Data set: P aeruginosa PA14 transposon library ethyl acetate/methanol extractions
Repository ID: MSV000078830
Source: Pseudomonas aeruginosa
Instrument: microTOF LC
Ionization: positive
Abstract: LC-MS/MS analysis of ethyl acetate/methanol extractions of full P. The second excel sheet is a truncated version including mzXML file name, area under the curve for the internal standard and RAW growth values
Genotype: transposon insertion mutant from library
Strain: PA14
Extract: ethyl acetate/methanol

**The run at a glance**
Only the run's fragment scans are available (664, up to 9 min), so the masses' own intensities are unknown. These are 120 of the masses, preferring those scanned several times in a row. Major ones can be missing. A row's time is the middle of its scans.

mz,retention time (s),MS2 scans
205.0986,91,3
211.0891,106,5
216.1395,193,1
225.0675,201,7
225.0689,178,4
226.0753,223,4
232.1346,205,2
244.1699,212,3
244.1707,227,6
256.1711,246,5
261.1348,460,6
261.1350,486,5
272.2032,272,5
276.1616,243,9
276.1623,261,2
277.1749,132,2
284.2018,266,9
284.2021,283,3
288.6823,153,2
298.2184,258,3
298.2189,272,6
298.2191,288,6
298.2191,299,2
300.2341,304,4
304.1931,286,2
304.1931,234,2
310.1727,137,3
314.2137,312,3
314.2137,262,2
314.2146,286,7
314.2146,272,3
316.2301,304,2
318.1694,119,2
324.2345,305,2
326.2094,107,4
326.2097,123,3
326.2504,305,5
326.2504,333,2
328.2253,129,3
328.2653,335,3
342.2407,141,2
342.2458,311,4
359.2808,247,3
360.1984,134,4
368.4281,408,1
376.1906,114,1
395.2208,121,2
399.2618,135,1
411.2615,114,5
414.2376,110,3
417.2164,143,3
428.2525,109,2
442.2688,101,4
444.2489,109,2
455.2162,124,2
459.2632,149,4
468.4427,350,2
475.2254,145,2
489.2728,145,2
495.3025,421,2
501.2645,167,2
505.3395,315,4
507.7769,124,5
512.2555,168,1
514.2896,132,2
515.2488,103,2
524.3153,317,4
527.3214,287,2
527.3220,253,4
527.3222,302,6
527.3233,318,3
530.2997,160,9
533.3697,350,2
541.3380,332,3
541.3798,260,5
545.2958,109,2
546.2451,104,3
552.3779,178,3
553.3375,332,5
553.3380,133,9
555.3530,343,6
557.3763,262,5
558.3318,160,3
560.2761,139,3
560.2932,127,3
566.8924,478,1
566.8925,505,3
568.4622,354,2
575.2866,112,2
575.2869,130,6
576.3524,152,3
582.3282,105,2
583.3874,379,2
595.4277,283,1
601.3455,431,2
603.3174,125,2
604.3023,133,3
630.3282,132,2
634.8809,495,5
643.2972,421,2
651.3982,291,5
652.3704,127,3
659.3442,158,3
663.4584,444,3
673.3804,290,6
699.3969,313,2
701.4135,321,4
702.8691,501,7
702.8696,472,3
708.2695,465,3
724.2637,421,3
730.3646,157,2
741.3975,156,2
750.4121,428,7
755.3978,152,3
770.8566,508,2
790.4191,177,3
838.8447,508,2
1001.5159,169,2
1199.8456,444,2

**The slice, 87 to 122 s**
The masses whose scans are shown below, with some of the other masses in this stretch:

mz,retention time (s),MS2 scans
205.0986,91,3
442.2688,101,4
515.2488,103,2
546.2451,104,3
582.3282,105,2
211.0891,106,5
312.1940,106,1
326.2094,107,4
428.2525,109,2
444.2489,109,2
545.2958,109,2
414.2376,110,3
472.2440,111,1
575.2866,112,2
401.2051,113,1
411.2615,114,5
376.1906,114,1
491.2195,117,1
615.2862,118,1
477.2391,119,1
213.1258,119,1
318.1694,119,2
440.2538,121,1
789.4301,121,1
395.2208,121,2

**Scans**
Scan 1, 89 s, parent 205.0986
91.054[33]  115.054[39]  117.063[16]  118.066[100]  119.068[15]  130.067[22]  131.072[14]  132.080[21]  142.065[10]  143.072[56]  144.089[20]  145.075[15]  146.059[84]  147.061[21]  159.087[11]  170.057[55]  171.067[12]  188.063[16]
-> [M+H]+ of C11H12N2O2; best candidate, uncertain: Tryptophan, NC(Cc1c[nH]c2ccccc12)C(=O)O. Class: Indoles and derivatives.
Ranked candidates for C11H12N2O2 [M+H]+:
0.69 Tryptophan, NC(Cc1c[nH]c2ccccc12)C(=O)O
0.31 not listed
Peaks:
91.054: C7H7+
115.054: C9H7+
118.066: C8H8N+
132.080: C9H10N+
142.065: C10H8N+
146.059: C9H8NO+

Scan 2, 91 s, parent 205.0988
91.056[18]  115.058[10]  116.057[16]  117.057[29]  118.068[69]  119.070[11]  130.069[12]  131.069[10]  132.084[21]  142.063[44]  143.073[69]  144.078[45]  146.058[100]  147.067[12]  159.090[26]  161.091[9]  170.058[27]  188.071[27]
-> [M+H]+ of C11H12N2O2, probably Tryptophan, NC(Cc1c[nH]c2ccccc12)C(=O)O. Class: Indoles and derivatives.
Ranked candidates for C11H12N2O2 [M+H]+:
0.71 Tryptophan, NC(Cc1c[nH]c2ccccc12)C(=O)O
0.29 not listed
Peaks:
146.058: C9H8NO+
159.090: C10H11N2+ tryptophan immonium
170.058: C11H8NO+
188.071: C11H10NO2+

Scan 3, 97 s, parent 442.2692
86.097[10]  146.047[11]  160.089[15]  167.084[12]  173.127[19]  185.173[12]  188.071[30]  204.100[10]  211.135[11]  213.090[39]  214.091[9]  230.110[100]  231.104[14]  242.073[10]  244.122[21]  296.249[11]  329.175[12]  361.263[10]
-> Likely formula C20H35N5O6 ([M+H]+, ion C20H36N5O6+). A better scan would help confirm this.
Ranked candidates for C20H35N5O6 [M+H]+:
0.08 CCC(C)C(N)C(=O)NC(C(=O)N1CCCC1C(=O)NC(CC(N)=O)C(=O)O)C(C)C (in silico)
0.04 CC(C)CC(N)C(=O)NC(C(=O)N1CCCC1C(=O)NC(CC(N)=O)C(=O)O)C(C)C (in silico)
0.88 not listed
Peaks:
86.097: C5H12N+
146.047: C6H4N5+
167.084: C13H11+
173.127: C8H17N2O2+
188.071: C11H10NO2+
213.090: C14H13O2+
231.104: C14H15O3+

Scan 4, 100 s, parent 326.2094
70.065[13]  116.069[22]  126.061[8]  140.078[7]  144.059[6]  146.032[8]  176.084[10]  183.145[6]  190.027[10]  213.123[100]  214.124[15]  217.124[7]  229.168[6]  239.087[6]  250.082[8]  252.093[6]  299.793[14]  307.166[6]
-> Ion formula probably C16H28N3O4+.
Ranked candidates for C16H27N3O4 [M+H]+:
0.42 Ile-Pro-Pro, CCC(C)C(N)C(=O)N1CCCC1C(=O)N1CCCC1C(=O)O
0.08 Leu-Pro-Pro, CC(C)CC(N)C(=O)N1CCCC1C(=O)N1CCCC1C(=O)O
0.50 not listed
Peaks:
70.065: C4H8N+
116.069: C5H10NO2+
213.123: C10H17N2O3+
217.124: C14H17O2+
229.168: C15H21N2+

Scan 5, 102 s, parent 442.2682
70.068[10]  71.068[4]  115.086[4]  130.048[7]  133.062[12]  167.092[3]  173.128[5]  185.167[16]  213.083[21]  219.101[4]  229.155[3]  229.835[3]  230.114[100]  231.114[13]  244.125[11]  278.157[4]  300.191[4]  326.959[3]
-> Likely formula C20H35N5O6 ([M+H]+, ion C20H36N5O6+).
Ranked candidates for C20H35N5O6 [M+H]+:
0.06 CCC(C)C(N)C(=O)NC(C(=O)N1CCCC1C(=O)NC(CC(N)=O)C(=O)O)C(C)C (in silico)
0.04 CC(C)CC(N)C(=O)NC(C(=O)N1CCCC1C(=O)NC(CC(N)=O)C(=O)O)C(C)C (in silico)
0.90 not listed
Peaks:
133.062: C4H9N2O3+
173.128: C8H17N2O2+
185.167: C10H21N2O+
213.083: C4H13N4O6+
230.114: C9H16N3O4+
231.114: C13H15N2O2+
244.125: C5H18N5O6+

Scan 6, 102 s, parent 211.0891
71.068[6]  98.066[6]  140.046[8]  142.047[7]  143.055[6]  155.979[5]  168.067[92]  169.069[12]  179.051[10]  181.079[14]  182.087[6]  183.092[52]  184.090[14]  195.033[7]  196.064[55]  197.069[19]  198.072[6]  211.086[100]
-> Tentatively Pyocyanin, C[n+]1c2ccccc2nc2c([O-])cccc21 or a related isomer (C13H10N2O, [M+H]+). A better scan would help confirm this.
Ranked candidates for C13H10N2O [M+H]+:
0.46 Pyocyanin, C[n+]1c2ccccc2nc2c([O-])cccc21
0.54 not listed
Peaks:
183.092: C12H11N2+
211.086: C13H11N2O+ (precursor)

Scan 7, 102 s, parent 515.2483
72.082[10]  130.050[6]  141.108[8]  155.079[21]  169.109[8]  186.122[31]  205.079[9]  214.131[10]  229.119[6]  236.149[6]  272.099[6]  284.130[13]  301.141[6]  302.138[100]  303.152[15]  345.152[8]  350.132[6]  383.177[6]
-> Likely formula C21H34N6O9 ([M+H]+, ion C21H35N6O9+). Class: Carboxylic acids and derivatives. A better scan would help confirm this.
Ranked candidates for C21H34N6O9 [M+H]+:
0.17 CC(C)C(NC(=O)C(N)CC(N)=O)C(=O)N1CCCC1C(=O)NCC(=O)NC(CCC(=O)O)C(=O)O (in silico)
0.83 not listed
Peaks:
72.082: C4H10N+
130.050: C5H8NO3+
169.109: C7H13N4O+
214.131: C8H16N5O2+

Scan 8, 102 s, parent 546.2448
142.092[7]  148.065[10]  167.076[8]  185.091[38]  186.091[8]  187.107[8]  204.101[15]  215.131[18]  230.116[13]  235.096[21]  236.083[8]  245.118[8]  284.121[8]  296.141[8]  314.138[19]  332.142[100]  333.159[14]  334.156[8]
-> Likely formula C22H35N5O11 ([M+H]+, ion C22H36N5O11+). Class: Polypeptides. A better scan would help confirm this.
Ranked candidates for C22H35N5O11 [M+H]+:
0.17 CC(C)C(NC(=O)C(N)CC(=O)O)C(=O)N1CCCC1C(=O)NC(CO)C(=O)NC(CCC(=O)O)C(=O)O (in silico)
0.83 not listed
Peaks:
185.091: C8H13N2O3+
186.091: C12H12NO+
187.107: C8H15N2O3+
204.101: C12H14NO2+
236.083: C14H10N3O+
245.118: C15H17O3+
314.138: C13H20N3O6+

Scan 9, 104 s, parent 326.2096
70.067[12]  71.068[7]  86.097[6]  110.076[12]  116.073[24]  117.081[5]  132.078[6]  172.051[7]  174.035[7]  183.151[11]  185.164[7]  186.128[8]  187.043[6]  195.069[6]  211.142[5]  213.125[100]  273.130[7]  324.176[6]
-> Ion formula probably C16H28N3O4+.
Ranked candidates for C16H27N3O4 [M+H]+:
0.35 Ile-Pro-Pro, CCC(C)C(N)C(=O)N1CCCC1C(=O)N1CCCC1C(=O)O
0.17 Leu-Pro-Pro, CC(C)CC(N)C(=O)N1CCCC1C(=O)N1CCCC1C(=O)O
0.48 not listed
Peaks:
70.067: C4H8N+
86.097: C5H12N+
172.051: C9H6N3O+
183.151: C10H19N2O+
185.164: C10H21N2O+
186.128: C13H16N+
211.142: C11H19N2O2+

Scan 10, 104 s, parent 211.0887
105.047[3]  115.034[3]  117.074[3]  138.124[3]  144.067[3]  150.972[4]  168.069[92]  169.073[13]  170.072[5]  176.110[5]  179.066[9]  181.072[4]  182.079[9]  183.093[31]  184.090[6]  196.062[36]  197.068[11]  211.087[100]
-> [M+H]+ of C13H10N2O; best candidate, uncertain: Pyocyanin, C[n+]1c2ccccc2nc2c([O-])cccc21. A better scan would help confirm this.
Ranked candidates for C13H10N2O [M+H]+:
0.54 Pyocyanin, C[n+]1c2ccccc2nc2c([O-])cccc21
0.46 not listed
Peaks:
183.093: C12H11N2+
211.087: C13H11N2O+ (precursor)

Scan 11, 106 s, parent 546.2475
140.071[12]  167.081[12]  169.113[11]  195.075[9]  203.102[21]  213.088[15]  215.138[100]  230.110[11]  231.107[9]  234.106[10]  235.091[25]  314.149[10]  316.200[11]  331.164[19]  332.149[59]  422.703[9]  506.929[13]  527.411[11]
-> Likely formula C22H35N5O11 ([M+H]+, ion C22H36N5O11+). Class: Polypeptides. A better scan would help confirm this.
Ranked candidates for C22H35N5O11 [M+H]+:
0.15 CC(C)C(NC(=O)C(N)CC(=O)O)C(=O)N1CCCC1C(=O)NC(CO)C(=O)NC(CCC(=O)O)C(=O)O (in silico)
0.85 not listed
Peaks:
140.071: C7H10NO2+
167.081: C8H11N2O2+
203.102: C8H15N2O4+
213.088: C9H13N2O4+
215.138: C10H19N2O3+
231.107: C8H15N4O4+
234.106: C8H16N3O5+
235.091: C8H15N2O6+
314.149: C12H20N5O5+

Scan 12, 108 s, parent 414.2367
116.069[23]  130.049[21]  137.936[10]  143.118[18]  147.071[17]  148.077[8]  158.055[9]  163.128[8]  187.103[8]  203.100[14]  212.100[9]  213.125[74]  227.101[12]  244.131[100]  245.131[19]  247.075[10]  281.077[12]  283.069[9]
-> Likely formula C18H31N5O6 ([M+H]+, ion C18H32N5O6+). Class: Polypeptides. A better scan would help confirm this.
Peaks:
130.049: C5H8NO3+
143.118: C7H15N2O+
158.055: C5H8N3O3+
213.125: C10H17N2O3+
227.101: C10H15N2O4+

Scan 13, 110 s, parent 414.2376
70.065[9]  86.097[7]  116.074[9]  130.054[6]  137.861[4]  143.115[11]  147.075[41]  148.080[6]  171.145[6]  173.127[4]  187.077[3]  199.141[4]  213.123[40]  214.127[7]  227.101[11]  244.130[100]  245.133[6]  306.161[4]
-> Likely formula C18H31N5O6 ([M+H]+, ion C18H32N5O6+). A better scan would help confirm this.
Peaks:
70.065: C4H8N+
86.097: C5H12N+
213.123: C10H17N2O3+
227.101: C10H15N2O4+

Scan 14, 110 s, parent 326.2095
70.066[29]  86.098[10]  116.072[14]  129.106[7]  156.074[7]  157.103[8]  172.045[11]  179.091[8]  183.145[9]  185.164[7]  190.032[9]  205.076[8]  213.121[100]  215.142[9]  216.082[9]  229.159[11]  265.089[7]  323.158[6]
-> Ion formula probably C16H28N3O4+.
Ranked candidates for C16H27N3O4 [M+H]+:
0.38 Ile-Pro-Pro, CCC(C)C(N)C(=O)N1CCCC1C(=O)N1CCCC1C(=O)O
0.12 Leu-Pro-Pro, CC(C)CC(N)C(=O)N1CCCC1C(=O)N1CCCC1C(=O)O
0.50 not listed
Peaks:
70.066: C4H8N+
116.072: C5H10NO2+
157.103: C12H13+
185.164: C10H21N2O+
213.121: C10H17N2O3+

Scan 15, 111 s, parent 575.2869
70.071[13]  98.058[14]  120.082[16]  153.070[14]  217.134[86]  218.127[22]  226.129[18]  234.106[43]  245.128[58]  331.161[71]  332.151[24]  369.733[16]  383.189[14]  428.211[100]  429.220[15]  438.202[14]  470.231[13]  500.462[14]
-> Likely NC(=O)CCC(NC(=O)C1CCCN1C(=O)C1CCCN1C(=O)C(N)Cc1ccccc1)C(=O)NC(CO)C(=O)O or a close isomer (C27H38N6O8, [M+H]+). A better scan would help confirm this.
Peaks:
120.082: C8H10N+
153.070: C12H9+
217.134: C13H17N2O+
234.106: C8H16N3O5+
245.128: C14H17N2O2+
332.151: C18H22NO5+
470.231: C25H32N3O6+

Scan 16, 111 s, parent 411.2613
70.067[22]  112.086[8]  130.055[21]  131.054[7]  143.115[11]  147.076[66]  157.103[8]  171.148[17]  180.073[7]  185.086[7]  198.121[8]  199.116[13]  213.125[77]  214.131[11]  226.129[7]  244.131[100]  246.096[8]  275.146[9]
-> Likely formula C20H34N4O5 ([M+H]+, ion C20H35N4O5+).
Ranked candidates for C20H34N4O5 [M+H]+:
0.16 CC(C)C(N)C(=O)NC(C(=O)N1CCCC1C(=O)N1CCCC1C(=O)O)C(C)C
0.84 not listed
Peaks:
70.067: C4H8N+
112.086: C5H10N3+
147.076: C5H11N2O3+
157.103: C12H13+
171.148: C9H19N2O+
198.121: C9H16N3O2+
244.131: C10H18N3O4+

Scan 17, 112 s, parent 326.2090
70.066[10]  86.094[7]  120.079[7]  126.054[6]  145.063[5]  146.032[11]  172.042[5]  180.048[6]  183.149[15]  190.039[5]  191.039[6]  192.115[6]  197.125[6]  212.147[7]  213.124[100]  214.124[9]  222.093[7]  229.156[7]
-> Ion formula probably C16H28N3O4+.
Ranked candidates for C16H27N3O4 [M+H]+:
0.33 Ile-Pro-Pro, CCC(C)C(N)C(=O)N1CCCC1C(=O)N1CCCC1C(=O)O
0.20 Leu-Pro-Pro, CC(C)CC(N)C(=O)N1CCCC1C(=O)N1CCCC1C(=O)O
0.47 not listed
Peaks:
70.066: C4H8N+
120.079: C8H10N+
126.054: C6H8NO2+
183.149: C10H19N2O+
213.124: C10H17N2O3+
229.156: C11H21N2O3+

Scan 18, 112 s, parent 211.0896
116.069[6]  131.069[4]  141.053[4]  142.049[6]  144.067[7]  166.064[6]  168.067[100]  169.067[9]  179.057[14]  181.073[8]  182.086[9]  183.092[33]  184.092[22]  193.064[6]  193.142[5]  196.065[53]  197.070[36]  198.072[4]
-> [M+H]+ of C13H10N2O, probably Pyocyanin, C[n+]1c2ccccc2nc2c([O-])cccc21. Class: Diazanaphthalenes.
Ranked candidates for C13H10N2O [M+H]+:
0.88 Pyocyanin, C[n+]1c2ccccc2nc2c([O-])cccc21
0.12 not listed
Peaks:
166.064: C12H8N+
183.092: C12H11N2+
197.070: C12H9N2O+

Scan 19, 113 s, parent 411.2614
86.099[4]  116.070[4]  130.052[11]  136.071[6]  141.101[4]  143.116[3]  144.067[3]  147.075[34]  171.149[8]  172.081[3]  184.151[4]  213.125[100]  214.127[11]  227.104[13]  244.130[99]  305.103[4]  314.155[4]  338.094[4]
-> Likely CC(C)C(N)C(=O)NC(C(=O)N1CCCC1C(=O)N1CCCC1C(=O)O)C(C)C or a close isomer (C20H34N4O5, [M+H]+).
Peaks:
130.052: C5H8NO3+
136.071: C3H10N3O3+
147.075: C5H11N2O3+
171.149: C9H19N2O+
227.104: C10H15N2O4+
244.130: C10H18N3O4+

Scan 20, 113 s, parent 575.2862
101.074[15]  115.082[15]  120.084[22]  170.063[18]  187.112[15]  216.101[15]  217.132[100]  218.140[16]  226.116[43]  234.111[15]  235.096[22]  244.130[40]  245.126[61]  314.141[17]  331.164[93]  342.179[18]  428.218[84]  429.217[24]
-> Likely NC(=O)CCC(NC(=O)C1CCCN1C(=O)C1CCCN1C(=O)C(N)Cc1ccccc1)C(=O)NC(CO)C(=O)O or a close isomer (C27H38N6O8, [M+H]+). Class: Polypeptides.
Peaks:
187.112: C13H15O+
216.101: C13H14NO2+
244.130: C10H18N3O4+

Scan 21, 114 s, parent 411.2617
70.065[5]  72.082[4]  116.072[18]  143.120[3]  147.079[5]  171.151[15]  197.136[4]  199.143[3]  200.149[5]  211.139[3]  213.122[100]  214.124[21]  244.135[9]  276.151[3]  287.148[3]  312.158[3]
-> Tentatively CC(C)C(N)C(=O)NC(C(=O)N1CCCC1C(=O)N1CCCC1C(=O)O)C(C)C or a related isomer (C20H34N4O5, [M+H]+). Class: Polypeptides.
Peaks:
70.065: C4H8N+
116.072: C5H10NO2+
171.151: C9H19N2O+
213.122: C10H17N2O3+

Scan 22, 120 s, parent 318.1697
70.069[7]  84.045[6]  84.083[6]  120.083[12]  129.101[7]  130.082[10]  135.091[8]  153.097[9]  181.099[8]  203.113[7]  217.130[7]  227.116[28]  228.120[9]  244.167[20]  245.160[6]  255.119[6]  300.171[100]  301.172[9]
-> Ion formula probably C18H24NO4+. A better scan would help confirm this. Much of the strong signal is not assigned to this ion.

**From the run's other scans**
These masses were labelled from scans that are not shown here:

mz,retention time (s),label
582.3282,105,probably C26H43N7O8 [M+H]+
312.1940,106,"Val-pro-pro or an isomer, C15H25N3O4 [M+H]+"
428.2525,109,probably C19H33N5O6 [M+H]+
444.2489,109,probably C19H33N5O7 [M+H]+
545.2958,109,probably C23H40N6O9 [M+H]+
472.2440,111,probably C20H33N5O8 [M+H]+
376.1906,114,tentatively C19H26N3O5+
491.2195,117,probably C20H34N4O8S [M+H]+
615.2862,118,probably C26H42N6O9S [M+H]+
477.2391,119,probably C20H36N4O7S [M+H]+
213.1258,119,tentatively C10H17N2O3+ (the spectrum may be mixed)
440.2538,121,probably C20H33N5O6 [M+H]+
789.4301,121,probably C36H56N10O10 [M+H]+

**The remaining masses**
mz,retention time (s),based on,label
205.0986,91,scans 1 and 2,"likely Tryptophan, C11H12N2O2 [M+H]+"
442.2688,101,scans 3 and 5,probably C20H35N5O6 [M+H]+
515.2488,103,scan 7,probably C21H34N6O9 [M+H]+
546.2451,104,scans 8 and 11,probably C22H35N5O11 [M+H]+
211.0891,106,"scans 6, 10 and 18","likely Pyocyanin, C13H10N2O [M+H]+"
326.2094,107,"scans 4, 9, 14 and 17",tentatively C16H28N3O4+
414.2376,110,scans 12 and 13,probably C18H31N5O6 [M+H]+
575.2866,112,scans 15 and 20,"likely NC(=O)CCC(NC(=O)C1CCCN1C(=O)C1CCCN1C(=O)C(N)Cc1ccccc1)C(=O)NC(CO)C(=O)O or an isomer, C27H38N6O8 [M+H]+"
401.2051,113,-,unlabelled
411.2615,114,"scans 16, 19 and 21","likely CC(C)C(N)C(=O)NC(C(=O)N1CCCC1C(=O)N1CCCC1C(=O)O)C(C)C or an isomer, C20H34N4O5 [M+H]+"
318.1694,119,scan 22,tentatively C18H24NO4+ (the spectrum may be mixed)
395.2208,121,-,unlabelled